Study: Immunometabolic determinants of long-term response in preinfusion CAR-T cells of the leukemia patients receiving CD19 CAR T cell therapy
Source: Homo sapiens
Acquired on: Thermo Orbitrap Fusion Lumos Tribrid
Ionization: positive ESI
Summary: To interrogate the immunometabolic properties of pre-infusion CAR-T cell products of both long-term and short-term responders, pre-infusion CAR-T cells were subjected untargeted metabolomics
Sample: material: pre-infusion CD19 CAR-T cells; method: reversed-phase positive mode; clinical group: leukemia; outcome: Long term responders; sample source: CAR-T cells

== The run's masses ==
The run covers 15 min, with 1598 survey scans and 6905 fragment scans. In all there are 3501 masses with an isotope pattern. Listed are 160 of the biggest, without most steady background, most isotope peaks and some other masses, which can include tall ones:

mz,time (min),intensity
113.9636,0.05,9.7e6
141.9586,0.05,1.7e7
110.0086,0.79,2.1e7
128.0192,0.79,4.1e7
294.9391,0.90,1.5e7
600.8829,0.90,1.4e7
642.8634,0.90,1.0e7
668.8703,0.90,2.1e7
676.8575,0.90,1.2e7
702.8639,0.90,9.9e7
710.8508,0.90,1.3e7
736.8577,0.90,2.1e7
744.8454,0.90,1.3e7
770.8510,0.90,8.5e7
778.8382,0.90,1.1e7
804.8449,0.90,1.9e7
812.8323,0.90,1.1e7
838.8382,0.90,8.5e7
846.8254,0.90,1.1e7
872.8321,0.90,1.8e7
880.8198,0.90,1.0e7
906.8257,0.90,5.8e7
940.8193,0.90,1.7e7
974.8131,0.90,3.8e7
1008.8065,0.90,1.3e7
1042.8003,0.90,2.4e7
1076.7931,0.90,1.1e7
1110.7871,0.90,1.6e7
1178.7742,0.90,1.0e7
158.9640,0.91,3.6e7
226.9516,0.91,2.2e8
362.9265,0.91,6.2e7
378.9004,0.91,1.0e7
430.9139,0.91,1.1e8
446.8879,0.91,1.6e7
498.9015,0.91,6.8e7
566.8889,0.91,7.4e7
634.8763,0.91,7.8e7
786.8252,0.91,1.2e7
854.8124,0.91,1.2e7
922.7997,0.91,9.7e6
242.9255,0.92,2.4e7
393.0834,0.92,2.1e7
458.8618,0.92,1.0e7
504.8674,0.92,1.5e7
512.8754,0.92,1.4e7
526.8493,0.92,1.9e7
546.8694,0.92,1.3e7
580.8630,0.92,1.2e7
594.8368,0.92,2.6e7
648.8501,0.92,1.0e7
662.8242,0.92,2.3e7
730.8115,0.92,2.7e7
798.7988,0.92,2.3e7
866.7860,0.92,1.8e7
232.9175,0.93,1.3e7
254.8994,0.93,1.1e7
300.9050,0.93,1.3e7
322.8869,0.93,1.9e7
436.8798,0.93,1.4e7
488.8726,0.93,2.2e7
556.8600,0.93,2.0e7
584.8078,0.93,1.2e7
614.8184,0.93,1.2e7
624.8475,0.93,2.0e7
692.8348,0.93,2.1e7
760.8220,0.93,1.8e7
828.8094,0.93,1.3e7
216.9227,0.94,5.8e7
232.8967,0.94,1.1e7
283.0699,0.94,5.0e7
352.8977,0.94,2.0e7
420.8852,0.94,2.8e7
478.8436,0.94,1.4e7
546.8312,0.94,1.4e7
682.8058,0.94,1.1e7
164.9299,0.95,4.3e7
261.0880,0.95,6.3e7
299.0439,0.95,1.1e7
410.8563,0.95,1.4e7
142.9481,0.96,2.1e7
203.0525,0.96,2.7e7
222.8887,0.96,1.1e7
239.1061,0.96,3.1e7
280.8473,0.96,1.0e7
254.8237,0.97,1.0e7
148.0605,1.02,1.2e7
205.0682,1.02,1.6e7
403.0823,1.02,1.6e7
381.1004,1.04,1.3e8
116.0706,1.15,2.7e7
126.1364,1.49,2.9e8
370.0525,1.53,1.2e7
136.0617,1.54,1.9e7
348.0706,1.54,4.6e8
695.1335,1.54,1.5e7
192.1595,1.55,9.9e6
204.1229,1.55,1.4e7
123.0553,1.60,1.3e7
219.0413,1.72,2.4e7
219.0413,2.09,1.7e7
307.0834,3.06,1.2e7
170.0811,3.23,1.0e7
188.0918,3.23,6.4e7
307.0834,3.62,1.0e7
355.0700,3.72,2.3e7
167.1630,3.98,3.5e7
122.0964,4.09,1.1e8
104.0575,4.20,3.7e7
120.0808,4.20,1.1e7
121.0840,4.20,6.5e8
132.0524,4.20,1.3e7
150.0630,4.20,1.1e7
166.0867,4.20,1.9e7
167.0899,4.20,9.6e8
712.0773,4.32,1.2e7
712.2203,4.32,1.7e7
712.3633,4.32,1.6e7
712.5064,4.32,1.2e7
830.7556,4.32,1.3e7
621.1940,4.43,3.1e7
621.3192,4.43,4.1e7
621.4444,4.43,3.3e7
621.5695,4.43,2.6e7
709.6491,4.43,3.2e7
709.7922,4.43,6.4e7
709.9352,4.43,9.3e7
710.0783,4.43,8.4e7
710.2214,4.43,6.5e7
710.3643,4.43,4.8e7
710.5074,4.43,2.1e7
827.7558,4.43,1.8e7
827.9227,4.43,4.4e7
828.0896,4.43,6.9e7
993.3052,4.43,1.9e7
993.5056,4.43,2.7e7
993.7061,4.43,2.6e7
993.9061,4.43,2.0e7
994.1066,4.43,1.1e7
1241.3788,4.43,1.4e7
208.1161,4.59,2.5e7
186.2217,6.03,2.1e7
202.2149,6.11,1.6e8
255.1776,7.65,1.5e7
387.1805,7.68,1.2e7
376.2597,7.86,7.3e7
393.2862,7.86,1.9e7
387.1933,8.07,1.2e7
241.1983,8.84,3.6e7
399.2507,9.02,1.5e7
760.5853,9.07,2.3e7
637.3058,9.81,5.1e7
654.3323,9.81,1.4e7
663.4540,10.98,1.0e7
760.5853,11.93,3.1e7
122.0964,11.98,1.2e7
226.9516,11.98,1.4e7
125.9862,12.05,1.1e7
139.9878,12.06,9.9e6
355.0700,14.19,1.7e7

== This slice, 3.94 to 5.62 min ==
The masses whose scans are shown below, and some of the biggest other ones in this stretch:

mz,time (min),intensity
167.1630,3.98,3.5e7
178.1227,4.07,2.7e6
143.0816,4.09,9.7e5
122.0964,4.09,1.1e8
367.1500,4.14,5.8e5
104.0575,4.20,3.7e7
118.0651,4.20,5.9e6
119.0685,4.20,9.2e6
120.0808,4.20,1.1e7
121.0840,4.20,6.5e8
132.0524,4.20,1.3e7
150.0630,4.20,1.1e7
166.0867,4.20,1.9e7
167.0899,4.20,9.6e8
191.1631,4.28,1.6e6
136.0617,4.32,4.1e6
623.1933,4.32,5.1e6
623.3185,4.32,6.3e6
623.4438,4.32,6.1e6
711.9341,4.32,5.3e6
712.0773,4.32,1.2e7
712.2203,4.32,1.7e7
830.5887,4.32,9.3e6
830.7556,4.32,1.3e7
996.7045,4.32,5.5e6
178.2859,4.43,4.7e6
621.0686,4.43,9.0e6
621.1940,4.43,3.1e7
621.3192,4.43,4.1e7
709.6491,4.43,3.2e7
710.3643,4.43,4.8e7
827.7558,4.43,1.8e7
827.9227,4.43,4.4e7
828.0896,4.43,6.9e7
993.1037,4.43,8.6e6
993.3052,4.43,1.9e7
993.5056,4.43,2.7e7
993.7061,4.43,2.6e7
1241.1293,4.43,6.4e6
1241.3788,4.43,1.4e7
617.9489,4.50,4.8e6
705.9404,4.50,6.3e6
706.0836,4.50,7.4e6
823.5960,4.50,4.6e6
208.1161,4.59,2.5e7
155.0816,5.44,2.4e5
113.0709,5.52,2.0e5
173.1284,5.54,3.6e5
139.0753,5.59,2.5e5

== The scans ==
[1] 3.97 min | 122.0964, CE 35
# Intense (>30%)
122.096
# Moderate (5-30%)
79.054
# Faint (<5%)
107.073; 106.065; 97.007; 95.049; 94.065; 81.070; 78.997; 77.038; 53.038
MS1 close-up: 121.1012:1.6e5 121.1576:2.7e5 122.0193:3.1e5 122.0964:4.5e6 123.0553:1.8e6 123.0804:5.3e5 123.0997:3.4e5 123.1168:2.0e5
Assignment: Likely formula C8H11N ([M+H]+, ion C8H12N+).
Possible structures for C8H11N [M+H]+ (probability): 0.32 2,4,6-Trimethylpyridine, Cc1cc(C)nc(C)c1; 0.06 2,3,6-trimethylpyridine, Cc1ccc(C)c(C)n1; 0.62 something else
Fragment ions: 53.038 = C4H5+; 77.038 = C6H5+; 79.054 = C6H7+; 81.070 = C6H9+; 94.065 = C6H8N+; 106.065 = C7H8N+; 107.073 = C7H9N+•; 122.096 = precursor

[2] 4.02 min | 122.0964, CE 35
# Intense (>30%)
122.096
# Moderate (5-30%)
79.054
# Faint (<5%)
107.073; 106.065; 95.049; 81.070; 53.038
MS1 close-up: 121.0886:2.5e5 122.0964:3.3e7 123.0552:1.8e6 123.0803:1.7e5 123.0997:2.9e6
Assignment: Likely formula C8H11N ([M+H]+, ion C8H12N+).
Possible structures for C8H11N [M+H]+ (probability): 0.32 2,4,6-Trimethylpyridine, Cc1cc(C)nc(C)c1; 0.06 2,3,6-trimethylpyridine, Cc1ccc(C)c(C)n1; 0.62 something else
Fragment ions: 53.038 = C4H5+; 79.054 = C6H7+; 81.070 = C6H9+; 106.065 = C7H8N+; 107.073 = C7H9N+•; 122.096 = precursor

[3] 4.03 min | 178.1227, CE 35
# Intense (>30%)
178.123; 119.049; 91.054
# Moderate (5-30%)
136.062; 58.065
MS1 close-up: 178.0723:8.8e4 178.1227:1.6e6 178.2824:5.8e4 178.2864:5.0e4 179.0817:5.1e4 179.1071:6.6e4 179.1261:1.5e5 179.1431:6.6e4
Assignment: Ion formula C11H16NO+; adduct and structure open.
Possible structures for C11H16NO [M]+ (probability): 0.34 (3-formylphenyl)methyl-trimethylazanium, C[N+](C)(C)Cc1cccc(C=O)c1; 0.27 (2-formylphenyl)methyl-trimethylazanium, C[N+](C)(C)Cc1ccccc1C=O; 0.16 trimethyl(phenacyl)azanium, C[N+](C)(C)CC(=O)c1ccccc1; 0.04 (4-formylphenyl)methyl-trimethylazanium, C[N+](C)(C)Cc1ccc(C=O)cc1; 0.19 something else
Fragment ions: 58.065 = C3H8N+; 91.054 = C7H7+; 119.049 = C8H7O+; 178.123 = precursor

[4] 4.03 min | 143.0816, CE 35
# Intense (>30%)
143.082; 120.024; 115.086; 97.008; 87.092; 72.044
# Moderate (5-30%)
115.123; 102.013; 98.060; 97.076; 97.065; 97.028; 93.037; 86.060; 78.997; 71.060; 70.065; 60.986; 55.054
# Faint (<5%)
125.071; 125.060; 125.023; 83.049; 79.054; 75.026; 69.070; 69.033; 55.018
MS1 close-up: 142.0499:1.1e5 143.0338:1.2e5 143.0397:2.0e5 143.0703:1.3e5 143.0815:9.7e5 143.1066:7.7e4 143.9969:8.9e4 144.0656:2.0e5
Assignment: Ion formula C6H11N2O2+; adduct and structure open.
Possible structures for C6H10N2O2 [M+H]+ (probability): 0.17 piperazine-1,4-dicarbaldehyde, O=CN1CCN(C=O)CC1; 0.09 2-methyl-3-oxopiperazine-1-carbaldehyde, CC1C(=O)NCCN1C=O; 0.04 Cyclo(-Ala-Ala), CC1NC(=O)C(C)NC1=O; 0.70 something else
Fragment ions: 55.054 = C4H7+; 70.065 = C4H8N+; 71.060 = C3H7N2+; 72.044 = C3H6NO+; 83.049 = C5H7O+; 86.060 = C4H8NO+; 87.092 = C4H11N2+; 97.028 = C5H5O2+; 97.076 = C5H9N2+; 98.060 = C5H8NO+; 115.086 = C5H11N2O+; 125.071 = C6H9N2O+; 143.082 = precursor

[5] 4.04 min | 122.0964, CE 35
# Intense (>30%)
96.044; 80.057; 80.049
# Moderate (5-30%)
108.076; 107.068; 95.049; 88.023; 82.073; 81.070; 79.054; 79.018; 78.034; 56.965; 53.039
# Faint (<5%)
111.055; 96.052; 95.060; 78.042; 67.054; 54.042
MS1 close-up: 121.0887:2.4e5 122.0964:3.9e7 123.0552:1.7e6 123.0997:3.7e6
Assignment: Ion formula C8H12N+; adduct and structure open.
Fragment ions: 53.039 = C4H5+; 67.054 = C5H7+; 78.034 = C5H4N+; 79.054 = C6H7+; 80.049 = C5H6N+; 81.070 = C6H9+

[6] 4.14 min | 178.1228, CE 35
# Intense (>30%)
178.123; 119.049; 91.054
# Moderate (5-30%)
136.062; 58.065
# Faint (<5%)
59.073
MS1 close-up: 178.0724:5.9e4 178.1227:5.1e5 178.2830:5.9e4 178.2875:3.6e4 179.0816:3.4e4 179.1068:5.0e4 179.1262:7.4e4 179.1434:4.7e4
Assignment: Ion formula C11H16NO+; adduct and structure open.
Possible structures for C11H16NO [M]+ (probability): 0.38 (2-formylphenyl)methyl-trimethylazanium, C[N+](C)(C)Cc1ccccc1C=O; 0.25 (4-formylphenyl)methyl-trimethylazanium, C[N+](C)(C)Cc1ccc(C=O)cc1; 0.05 trimethyl-(2-oxo-1-phenylethyl)azanium, C[N+](C)(C)C(C=O)c1ccccc1; 0.05 trimethyl(phenacyl)azanium, C[N+](C)(C)CC(=O)c1ccccc1; 0.27 something else
Fragment ions: 58.065 = C3H8N+; 91.054 = C7H7+; 119.049 = C8H7O+; 178.123 = precursor

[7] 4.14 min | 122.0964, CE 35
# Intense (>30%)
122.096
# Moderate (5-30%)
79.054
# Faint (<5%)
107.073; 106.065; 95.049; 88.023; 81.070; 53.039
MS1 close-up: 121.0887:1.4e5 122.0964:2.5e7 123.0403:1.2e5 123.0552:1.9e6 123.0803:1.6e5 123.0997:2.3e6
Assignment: Likely formula C8H11N ([M+H]+, ion C8H12N+).
Possible structures for C8H11N [M+H]+ (probability): 0.32 2,4,6-Trimethylpyridine, Cc1cc(C)nc(C)c1; 0.06 2,3,6-trimethylpyridine, Cc1ccc(C)c(C)n1; 0.62 something else
Fragment ions: 53.039 = C4H5+; 79.054 = C6H7+; 81.070 = C6H9+; 106.065 = C7H8N+; 107.073 = C7H9N+•; 122.096 = precursor

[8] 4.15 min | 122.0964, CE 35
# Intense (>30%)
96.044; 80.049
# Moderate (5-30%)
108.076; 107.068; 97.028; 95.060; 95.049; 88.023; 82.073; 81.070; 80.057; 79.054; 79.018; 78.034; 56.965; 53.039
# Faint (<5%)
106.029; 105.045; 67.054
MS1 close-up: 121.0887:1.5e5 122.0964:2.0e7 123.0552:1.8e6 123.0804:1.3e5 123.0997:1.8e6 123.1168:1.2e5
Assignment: Ion formula C8H12N+; adduct and structure open.
Fragment ions: 53.039 = C4H5+; 78.034 = C5H4N+; 79.054 = C6H7+; 80.049 = C5H6N+; 81.070 = C6H9+

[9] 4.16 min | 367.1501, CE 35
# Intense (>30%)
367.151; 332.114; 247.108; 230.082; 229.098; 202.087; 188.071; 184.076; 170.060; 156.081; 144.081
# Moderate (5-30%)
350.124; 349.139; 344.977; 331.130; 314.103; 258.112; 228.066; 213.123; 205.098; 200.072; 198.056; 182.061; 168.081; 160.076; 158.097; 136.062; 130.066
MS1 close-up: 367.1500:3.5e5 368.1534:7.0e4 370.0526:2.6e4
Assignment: Mass differences fit H2O to 349.139, H2O + NH3 to 332.114, 2 H2O to 331.130, C6H10O5 to 205.098. Ranked ion formulas (unconfirmed): C17H23N2O7+ 0.93. The first would be C17H22N2O7 as [M+H]+. If C17H23N2O7+: assigned product ions: 350.124 C17H20NO7+, 349.139 C17H21N2O6+, 332.114 C17H18NO6+, 314.103 C17H16NO5+, 258.112 C15H16NO3+, 247.108 C13H15N2O3+, 230.082 C13H12NO3+, 229.098 C13H13N2O2+, 213.123 C10H17N2O3+, 205.098 C11H13N2O2+, 202.087 C12H12NO2+, 198.056 C12H8NO2+, 188.071 C11H10NO2+, 184.076 C12H10NO+, 182.061 C12H8NO+, 170.060 C11H8NO+, 168.081 C12H10N+, 160.076 C10H10NO+, 158.097 C11H12N+, 156.081 C11H10N+, 144.081 C10H10N+, 130.066 C9H8N+. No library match.

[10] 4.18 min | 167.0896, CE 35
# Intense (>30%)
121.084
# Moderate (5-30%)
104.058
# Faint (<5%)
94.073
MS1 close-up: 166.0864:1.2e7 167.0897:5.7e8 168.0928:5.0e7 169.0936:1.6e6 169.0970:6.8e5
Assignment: Ion formula C9H12NO2+; adduct and structure open. What was isolated is the M+1 isotope of that ion.

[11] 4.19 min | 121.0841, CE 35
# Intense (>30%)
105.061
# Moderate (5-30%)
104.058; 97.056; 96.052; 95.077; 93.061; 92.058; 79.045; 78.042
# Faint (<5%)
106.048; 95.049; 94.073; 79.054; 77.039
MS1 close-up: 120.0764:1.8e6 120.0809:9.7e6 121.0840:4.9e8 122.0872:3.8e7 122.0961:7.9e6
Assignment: Ion formula C8H10N+; adduct and structure open. What was isolated is the M+1 isotope of that ion.

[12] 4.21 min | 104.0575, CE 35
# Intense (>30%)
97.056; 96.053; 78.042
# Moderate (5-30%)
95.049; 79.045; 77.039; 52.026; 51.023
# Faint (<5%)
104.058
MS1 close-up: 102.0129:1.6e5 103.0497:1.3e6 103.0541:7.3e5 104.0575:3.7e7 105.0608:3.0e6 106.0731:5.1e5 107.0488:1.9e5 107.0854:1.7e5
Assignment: Formula: undetermined. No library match.

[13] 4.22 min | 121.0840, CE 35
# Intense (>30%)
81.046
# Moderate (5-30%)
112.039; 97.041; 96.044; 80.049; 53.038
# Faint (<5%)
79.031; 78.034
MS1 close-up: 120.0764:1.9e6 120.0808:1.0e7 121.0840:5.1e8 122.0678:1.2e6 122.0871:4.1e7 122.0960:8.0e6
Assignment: Ion formula C8H10N+; adduct and structure open. What was isolated is the M+1 isotope of that ion.

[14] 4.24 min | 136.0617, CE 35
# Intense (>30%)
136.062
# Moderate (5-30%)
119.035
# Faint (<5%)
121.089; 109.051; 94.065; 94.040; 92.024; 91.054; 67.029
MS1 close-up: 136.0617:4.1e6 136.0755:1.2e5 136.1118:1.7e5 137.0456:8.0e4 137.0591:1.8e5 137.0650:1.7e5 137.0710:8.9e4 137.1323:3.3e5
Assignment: Putatively Adenine (C5H5N5, [M+H]+): c12ncnc(N)c1nc[nH]2 A positional isomer or stereoisomer could give the same spectrum.
Fragment ions: 67.029 = C3H3N2+; 92.024 = C4H2N3+; 94.040 = C4H4N3+; 109.051 = C4H5N4+; 119.035 = C5H3N4+; 136.062 = precursor

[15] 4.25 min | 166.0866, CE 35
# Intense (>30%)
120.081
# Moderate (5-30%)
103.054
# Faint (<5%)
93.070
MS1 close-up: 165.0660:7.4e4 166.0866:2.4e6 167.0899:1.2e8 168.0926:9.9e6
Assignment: [M+H]+ of Phenylalanine (C9H11NO2); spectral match. c1ccc(CC(N)C(=O)O)cc1.
Fragment ions: 93.070 = C7H9+; 103.054 = C8H7+; 120.081 = C8H10N+

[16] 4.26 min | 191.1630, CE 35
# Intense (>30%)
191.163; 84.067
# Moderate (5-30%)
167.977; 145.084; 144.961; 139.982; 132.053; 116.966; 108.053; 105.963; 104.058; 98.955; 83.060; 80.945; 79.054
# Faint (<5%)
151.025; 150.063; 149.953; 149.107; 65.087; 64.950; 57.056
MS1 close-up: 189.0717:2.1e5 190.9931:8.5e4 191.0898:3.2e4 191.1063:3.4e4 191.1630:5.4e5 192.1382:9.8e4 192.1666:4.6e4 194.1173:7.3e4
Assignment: Formula: undetermined. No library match.

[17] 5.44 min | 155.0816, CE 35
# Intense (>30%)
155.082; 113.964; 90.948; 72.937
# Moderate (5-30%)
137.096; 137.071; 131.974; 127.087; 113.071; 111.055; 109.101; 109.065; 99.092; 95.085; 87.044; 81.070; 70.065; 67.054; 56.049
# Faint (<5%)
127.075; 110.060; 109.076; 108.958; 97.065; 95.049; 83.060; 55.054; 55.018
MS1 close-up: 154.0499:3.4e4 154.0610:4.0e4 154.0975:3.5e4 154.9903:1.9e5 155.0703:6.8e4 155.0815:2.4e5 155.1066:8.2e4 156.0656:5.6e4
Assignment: Ion formula C7H11N2O2+; adduct and structure open. Possibly formed in the source. Some main peaks are unassigned, so the spectrum may be mixed. The spectrum may be mixed.

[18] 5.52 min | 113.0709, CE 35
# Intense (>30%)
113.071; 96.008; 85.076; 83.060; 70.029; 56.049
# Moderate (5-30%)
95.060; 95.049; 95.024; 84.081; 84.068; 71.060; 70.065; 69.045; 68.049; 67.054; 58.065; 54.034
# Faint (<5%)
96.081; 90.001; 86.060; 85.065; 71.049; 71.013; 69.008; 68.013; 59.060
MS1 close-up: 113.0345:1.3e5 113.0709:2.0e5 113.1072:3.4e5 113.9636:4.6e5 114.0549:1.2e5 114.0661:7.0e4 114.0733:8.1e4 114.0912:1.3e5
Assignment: Mass differences fit CO to 85.076, CH2O to 83.060, C2H2O to 71.060, HNCO to 70.065. Low-mass fragments fit 95.060 C5H7N2+, 86.060 C4H8NO+, 85.076 C4H9N2+, 85.065 C5H9O+, 83.060 C4H7N2+, 71.060 C3H7N2+, 71.049 C4H7O+, 70.065 C4H8N+, 70.029 C3H4NO+, 69.045 C3H5N2+, 69.008 C2HN2O+, 68.049 C4H6N+, 68.013 C3H2NO+, 67.054 C5H7+, 59.060 C2H7N2+, 58.065 C3H8N+, 56.049 C3H6N+, 54.034 C3H4N+. Often a marker: 70.065 (proline immonium); isomers are possible. Formula: undetermined. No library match. The spectrum may be mixed.

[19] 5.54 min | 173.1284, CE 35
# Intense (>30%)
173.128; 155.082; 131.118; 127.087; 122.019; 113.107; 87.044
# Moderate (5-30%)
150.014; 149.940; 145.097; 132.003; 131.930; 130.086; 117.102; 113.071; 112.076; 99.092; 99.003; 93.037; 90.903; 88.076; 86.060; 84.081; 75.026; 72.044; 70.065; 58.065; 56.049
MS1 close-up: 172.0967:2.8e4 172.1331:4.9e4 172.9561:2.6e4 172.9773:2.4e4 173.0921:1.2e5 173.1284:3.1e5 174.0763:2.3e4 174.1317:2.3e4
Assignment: Likely formula C8H16N2O2 ([M+H]+, ion C8H17N2O2+).
Possible structures for C8H16N2O2 [M+H]+ (probability): 0.22 2-piperazin-1-ylethyl acetate, CC(=O)OCCN1CCNCC1; 0.06 1-[4-(2-hydroxyethyl)piperazin-1-yl]ethanone, CC(=O)N1CCN(CCO)CC1; 0.72 something else
Fragment ions: 56.049 = C3H6N+; 58.065 = C3H8N+; 70.065 = C4H8N+; 72.044 = C3H6NO+; 84.081 = C5H10N+; 86.060 = C4H8NO+; 87.044 = C4H7O2+; 88.076 = C4H10NO+; 99.092 = C5H11N2+; 112.076 = C6H10NO+; 113.071 = C5H9N2O+; 113.107 = C6H13N2+; 117.102 = C5H13N2O+; 127.087 = C6H11N2O+; 130.086 = C6H12NO2+; 131.118 = C6H15N2O+; 145.097 = C6H13N2O2+; 173.128 = precursor

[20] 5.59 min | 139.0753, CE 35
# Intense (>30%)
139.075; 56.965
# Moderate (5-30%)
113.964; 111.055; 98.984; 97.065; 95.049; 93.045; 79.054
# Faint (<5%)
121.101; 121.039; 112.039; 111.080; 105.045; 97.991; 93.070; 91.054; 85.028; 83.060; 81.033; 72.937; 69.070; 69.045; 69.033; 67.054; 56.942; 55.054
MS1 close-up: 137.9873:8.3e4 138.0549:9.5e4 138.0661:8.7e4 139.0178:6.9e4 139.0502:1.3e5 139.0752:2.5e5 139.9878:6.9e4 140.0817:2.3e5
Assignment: Best ion formula, uncertain: C8H11O2+. The spectrum may be mixed.

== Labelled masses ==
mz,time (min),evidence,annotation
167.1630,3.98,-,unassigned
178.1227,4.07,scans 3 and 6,C11H16NO+
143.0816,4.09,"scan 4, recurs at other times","C6H11N2O2+ (perhaps background, or a peak's tail)"
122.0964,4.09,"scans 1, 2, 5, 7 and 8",probably C8H11N [M+H]+
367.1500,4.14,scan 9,unassigned
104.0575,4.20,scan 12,unassigned
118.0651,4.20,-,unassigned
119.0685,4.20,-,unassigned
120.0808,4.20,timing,probably an in-source fragment of the molecule that gives 166.0867 (putatively Phenylalanine)
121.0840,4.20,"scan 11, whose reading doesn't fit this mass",unassigned
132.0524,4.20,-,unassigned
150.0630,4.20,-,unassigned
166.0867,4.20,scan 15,"putatively Phenylalanine, C9H11NO2 [M+H]+"
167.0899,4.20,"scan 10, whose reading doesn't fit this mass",unassigned
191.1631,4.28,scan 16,unassigned
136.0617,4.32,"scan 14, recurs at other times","putatively Adenine, C5H5N5 [M+H]+ (perhaps background, or a peak's tail)"
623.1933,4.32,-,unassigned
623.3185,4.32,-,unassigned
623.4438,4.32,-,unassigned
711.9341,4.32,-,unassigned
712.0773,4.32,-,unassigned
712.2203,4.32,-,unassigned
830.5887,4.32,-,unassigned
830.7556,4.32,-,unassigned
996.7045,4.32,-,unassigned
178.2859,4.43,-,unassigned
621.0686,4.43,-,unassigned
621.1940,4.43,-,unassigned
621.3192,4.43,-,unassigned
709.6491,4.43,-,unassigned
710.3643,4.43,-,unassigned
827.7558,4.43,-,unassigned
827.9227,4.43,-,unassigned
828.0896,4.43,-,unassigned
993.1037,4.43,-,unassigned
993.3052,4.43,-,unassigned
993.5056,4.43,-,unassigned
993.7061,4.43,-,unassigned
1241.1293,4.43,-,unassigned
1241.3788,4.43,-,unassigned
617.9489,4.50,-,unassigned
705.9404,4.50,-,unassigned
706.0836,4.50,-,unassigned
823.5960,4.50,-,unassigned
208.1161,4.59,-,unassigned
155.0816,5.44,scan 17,probably C7H11N2O2+ (the spectrum may be mixed)
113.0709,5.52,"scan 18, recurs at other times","unassigned (perhaps background, or a peak's tail)"
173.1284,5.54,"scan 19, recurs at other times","probably C8H16N2O2 [M+H]+ (perhaps background, or a peak's tail)"
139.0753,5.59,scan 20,tentatively C8H11O2+ (the spectrum may be mixed)

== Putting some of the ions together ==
- At 4.20 min, 2 masses probably come from one molecule, putatively Phenylalanine (C9H11NO2): 166.0867 [M+H]+ and 120.0808 fragment.